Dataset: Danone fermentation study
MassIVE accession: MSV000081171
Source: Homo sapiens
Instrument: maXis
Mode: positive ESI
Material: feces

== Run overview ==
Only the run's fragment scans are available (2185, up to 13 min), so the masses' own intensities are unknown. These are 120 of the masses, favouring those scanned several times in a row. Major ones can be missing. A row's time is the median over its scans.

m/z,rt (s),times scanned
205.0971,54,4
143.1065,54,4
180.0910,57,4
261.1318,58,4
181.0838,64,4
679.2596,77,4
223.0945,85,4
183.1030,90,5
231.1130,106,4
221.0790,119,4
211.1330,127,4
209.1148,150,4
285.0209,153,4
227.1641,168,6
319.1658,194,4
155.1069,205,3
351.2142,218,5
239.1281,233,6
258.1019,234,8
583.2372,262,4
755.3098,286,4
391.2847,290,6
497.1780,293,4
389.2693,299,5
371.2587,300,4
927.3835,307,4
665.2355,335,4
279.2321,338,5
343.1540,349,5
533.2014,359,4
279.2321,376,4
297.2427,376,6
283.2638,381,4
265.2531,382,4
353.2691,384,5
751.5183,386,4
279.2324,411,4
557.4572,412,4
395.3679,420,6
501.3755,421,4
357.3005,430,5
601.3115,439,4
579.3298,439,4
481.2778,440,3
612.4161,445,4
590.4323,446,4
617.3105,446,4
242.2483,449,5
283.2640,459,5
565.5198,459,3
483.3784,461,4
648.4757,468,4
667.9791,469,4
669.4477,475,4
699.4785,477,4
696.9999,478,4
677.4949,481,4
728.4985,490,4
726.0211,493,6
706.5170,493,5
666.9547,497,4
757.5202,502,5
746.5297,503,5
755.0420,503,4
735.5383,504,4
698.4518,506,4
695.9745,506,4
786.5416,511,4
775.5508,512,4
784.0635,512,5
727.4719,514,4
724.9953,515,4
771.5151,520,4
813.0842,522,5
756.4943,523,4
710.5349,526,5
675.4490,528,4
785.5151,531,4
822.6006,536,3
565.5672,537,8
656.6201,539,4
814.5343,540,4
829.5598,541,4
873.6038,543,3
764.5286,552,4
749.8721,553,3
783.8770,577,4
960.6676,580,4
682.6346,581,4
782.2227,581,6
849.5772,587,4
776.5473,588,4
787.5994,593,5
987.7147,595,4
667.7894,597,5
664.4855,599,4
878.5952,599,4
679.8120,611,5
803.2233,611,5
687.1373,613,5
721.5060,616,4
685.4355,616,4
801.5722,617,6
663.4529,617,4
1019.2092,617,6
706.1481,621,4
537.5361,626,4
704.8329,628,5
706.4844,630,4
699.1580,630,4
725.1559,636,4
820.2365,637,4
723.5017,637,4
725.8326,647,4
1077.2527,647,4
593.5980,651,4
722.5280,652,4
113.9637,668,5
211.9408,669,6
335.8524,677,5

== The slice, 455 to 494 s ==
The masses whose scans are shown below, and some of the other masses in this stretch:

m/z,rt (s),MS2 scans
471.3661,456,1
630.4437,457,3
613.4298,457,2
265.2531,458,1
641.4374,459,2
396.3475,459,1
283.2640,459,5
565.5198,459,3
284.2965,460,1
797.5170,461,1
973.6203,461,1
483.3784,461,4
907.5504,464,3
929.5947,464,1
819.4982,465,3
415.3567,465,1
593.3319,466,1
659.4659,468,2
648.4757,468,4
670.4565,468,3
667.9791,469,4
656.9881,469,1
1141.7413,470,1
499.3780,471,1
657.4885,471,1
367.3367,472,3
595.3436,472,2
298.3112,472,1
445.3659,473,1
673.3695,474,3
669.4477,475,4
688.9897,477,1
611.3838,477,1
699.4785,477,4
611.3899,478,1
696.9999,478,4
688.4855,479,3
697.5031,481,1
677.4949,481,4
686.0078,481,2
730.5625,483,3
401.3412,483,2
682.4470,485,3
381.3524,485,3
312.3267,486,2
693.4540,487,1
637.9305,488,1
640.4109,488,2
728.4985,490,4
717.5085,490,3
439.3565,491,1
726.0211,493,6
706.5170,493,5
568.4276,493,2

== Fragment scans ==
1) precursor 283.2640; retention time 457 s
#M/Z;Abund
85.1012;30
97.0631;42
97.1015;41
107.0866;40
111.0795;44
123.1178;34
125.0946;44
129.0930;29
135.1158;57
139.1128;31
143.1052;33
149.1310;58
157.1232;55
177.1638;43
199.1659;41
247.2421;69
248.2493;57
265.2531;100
Ion formula C18H35O2+; adduct and structure open. This scan alone may not settle the call.

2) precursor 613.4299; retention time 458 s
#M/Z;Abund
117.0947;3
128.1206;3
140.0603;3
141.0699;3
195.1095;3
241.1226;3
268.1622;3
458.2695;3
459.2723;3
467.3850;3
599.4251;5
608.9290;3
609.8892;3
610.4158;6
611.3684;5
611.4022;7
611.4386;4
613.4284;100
Ion formula C32H62NaO9+; adduct and structure open. This ion alone may not settle the call.

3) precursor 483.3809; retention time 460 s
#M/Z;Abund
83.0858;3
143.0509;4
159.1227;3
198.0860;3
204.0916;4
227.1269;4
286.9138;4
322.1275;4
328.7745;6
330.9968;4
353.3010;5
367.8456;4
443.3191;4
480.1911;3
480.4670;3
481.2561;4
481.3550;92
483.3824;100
Ion formula C30H52NaO3+; adduct and structure open. This scan alone may not settle the call.

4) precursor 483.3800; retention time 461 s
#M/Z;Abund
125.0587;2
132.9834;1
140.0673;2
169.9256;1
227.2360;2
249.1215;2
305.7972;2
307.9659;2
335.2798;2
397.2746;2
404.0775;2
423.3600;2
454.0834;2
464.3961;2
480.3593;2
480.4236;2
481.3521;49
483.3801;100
Tentative composition C30H52NaO3+. This scan alone may not settle the call.

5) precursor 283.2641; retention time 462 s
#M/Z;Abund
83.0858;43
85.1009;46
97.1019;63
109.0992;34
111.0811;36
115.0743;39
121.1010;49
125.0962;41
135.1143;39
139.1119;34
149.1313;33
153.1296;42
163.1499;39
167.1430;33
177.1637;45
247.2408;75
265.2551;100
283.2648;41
Ion formula C18H35O2+; adduct and structure open.

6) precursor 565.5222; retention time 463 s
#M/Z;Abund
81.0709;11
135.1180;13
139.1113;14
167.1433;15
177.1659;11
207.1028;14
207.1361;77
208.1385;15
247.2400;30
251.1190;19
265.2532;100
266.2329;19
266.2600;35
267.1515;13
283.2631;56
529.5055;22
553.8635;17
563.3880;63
Tentative composition C36H69O4+. This scan alone may not settle the call.

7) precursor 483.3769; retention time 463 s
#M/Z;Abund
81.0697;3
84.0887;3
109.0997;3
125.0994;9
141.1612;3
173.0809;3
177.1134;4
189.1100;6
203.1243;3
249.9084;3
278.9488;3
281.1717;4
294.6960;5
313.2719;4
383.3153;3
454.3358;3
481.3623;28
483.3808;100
By mass alone: 173.0809 C8H13O4+, 81.0697 C6H9+. Formula: undetermined. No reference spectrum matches.

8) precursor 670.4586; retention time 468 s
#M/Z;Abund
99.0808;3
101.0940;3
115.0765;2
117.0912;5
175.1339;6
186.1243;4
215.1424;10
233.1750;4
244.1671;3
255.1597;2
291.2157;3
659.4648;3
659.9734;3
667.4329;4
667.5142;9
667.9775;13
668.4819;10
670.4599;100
By mass alone: 117.0912 C6H13O2+, 99.0808 C6H11O+. Formula: undetermined. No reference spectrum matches.

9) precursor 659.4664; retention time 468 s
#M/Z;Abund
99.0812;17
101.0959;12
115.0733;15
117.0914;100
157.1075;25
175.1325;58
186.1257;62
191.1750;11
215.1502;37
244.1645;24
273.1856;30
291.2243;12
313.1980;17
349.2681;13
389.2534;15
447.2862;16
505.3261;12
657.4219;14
By mass alone: 117.0914 C6H13O2+, 101.0959 C6H13O+. Formula: undetermined. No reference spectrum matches.

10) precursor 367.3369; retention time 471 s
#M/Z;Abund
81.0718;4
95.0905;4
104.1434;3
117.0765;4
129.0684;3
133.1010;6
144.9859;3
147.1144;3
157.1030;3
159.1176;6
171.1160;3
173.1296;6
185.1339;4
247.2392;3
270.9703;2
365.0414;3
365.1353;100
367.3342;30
Ion formula C27H43+; adduct and structure open. This scan alone may not settle the call. Much of the strong signal is not assigned to this ion.

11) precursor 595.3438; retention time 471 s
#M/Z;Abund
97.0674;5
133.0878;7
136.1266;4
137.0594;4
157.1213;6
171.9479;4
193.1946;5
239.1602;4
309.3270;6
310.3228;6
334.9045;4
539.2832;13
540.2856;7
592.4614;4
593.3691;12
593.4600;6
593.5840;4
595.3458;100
Tentative composition C30H52NaO10+. This ion alone may not settle the call.

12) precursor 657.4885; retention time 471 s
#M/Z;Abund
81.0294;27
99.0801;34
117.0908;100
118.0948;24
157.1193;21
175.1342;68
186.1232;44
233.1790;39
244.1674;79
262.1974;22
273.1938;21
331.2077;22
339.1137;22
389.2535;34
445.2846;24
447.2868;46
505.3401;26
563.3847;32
By mass alone: 117.0908 C6H13O2+, 99.0801 C6H11O+. Formula: undetermined. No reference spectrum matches.

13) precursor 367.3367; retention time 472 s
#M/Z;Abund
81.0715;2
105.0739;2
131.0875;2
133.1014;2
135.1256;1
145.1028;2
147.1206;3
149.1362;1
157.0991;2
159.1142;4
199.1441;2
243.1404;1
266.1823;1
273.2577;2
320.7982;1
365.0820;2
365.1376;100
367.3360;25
Ion formula C27H43+; adduct and structure open. This scan alone may not settle the call. Much of the strong signal is not assigned to this ion.

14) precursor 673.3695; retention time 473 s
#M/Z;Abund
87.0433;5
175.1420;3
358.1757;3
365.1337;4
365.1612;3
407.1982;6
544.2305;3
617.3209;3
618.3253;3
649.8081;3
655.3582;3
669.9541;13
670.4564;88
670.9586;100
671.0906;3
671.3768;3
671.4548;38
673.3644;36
Tentative composition C39H54NaO8+. This ion alone may not settle the call. Much of the strong signal is not assigned to this ion.

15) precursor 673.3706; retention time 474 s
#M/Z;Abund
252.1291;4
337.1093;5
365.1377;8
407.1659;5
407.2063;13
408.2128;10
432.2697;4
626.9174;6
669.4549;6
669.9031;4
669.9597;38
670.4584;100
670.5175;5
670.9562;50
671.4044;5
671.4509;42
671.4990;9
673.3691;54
Tentative composition C39H54NaO8+. This ion alone may not settle the call. Much of the strong signal is not assigned to this ion.

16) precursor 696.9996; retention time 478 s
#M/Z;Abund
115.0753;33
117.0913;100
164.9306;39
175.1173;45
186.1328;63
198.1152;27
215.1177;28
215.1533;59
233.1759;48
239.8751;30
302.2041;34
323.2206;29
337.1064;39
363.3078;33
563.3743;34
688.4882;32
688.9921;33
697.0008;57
By mass alone: 117.0913 C6H13O2+, 115.0753 C6H11O2+. Formula: undetermined. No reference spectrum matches.

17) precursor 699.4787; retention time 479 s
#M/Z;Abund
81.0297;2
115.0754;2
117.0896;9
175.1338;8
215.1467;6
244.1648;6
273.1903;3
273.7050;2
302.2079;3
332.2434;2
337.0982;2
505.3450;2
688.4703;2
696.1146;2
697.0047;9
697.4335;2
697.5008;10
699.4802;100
Tentative composition C40H68NaO8+. This ion alone may not settle the call.

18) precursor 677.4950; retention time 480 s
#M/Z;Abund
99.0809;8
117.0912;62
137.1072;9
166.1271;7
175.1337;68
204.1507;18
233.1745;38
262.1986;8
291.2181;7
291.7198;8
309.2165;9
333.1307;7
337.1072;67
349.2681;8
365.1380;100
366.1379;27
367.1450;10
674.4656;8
By mass alone: 137.1072 C8H13N2+, 117.0912 C6H13O2+, 99.0809 C6H11O+. Formula: undetermined. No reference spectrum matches.

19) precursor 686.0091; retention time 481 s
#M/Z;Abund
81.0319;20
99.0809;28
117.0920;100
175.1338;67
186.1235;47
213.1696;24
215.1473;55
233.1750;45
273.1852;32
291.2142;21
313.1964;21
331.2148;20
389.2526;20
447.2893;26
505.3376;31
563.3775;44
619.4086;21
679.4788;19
By mass alone: 99.0809 C6H11O+. Formula: undetermined. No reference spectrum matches.

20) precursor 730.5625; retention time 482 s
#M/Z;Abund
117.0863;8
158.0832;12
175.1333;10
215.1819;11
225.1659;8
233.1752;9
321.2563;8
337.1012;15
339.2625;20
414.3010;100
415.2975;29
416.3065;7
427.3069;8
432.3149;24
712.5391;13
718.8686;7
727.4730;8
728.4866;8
Tentative composition C44H76NO7+. This scan alone may not settle the call.

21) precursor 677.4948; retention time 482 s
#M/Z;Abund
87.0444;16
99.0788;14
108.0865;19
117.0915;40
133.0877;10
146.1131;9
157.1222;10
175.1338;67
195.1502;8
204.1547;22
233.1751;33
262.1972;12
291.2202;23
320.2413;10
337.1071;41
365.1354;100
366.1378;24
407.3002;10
By mass alone: 157.1222 C9H17O2+, 117.0915 C6H13O2+, 87.0444 C4H7O2+. Formula: undetermined. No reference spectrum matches.

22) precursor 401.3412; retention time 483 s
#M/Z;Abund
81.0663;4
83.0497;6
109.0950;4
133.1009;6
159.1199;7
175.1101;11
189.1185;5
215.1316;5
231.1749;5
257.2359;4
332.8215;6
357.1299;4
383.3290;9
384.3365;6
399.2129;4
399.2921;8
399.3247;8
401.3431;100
Tentative composition C27H45O2+.

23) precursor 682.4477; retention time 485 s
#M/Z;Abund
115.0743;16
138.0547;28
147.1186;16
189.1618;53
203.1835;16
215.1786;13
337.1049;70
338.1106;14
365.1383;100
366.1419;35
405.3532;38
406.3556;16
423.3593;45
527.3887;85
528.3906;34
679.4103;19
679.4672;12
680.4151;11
Tentative composition C44H60NO5+. This scan alone may not settle the call.

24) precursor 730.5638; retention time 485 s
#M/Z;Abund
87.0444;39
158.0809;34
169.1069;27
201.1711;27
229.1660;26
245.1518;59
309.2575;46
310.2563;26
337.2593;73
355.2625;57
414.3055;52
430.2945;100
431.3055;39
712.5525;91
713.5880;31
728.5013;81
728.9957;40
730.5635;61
Tentative composition C44H76NO7+. This scan alone may not settle the call.

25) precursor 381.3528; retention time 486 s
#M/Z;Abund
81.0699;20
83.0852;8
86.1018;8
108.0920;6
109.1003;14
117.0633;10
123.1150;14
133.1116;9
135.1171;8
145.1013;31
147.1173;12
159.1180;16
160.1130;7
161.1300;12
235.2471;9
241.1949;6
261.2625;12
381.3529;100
Tentative composition C28H45+. This scan alone may not settle the call.

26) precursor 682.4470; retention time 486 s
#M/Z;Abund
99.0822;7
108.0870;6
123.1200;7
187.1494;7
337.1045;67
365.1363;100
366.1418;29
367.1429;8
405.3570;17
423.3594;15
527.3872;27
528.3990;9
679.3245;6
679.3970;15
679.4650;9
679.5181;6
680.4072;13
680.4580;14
Tentative composition C44H60NO5+. This scan alone may not settle the call.

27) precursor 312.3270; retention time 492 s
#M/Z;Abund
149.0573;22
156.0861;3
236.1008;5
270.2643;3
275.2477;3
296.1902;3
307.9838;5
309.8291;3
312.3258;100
Tentative composition C20H42NO+. This scan alone may not settle the call.

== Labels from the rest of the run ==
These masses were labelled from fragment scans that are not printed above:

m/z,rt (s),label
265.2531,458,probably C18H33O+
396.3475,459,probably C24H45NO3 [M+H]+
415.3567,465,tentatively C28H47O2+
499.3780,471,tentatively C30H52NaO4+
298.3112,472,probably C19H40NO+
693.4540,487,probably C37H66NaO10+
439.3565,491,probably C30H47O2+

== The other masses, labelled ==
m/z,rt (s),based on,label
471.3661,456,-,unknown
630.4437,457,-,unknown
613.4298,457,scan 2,probably C32H62NaO9+
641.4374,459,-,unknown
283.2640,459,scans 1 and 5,probably C18H35O2+
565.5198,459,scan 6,tentatively C36H69O4+
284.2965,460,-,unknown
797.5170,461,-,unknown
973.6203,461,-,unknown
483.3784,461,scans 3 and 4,probably C30H52NaO3+
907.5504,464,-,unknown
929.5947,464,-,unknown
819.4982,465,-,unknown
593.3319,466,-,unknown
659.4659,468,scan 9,unknown
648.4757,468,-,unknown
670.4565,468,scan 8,unknown
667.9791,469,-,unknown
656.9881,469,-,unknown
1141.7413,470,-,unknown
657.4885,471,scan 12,unknown
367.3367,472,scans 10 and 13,probably C27H43+ (the spectrum may be mixed)
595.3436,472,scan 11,tentatively C30H52NaO10+
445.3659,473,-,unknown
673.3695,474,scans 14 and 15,tentatively C39H54NaO8+ (the spectrum may be mixed)
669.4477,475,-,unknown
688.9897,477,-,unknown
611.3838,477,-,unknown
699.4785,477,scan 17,tentatively C40H68NaO8+
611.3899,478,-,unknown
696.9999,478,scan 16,unknown
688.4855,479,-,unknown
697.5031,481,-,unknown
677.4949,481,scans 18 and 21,unknown
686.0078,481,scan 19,unknown
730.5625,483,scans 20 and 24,tentatively C44H76NO7+
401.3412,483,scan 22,tentatively C27H45O2+
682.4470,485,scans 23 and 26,tentatively C44H60NO5+
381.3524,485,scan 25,tentatively C28H45+
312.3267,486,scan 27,tentatively C20H42NO+
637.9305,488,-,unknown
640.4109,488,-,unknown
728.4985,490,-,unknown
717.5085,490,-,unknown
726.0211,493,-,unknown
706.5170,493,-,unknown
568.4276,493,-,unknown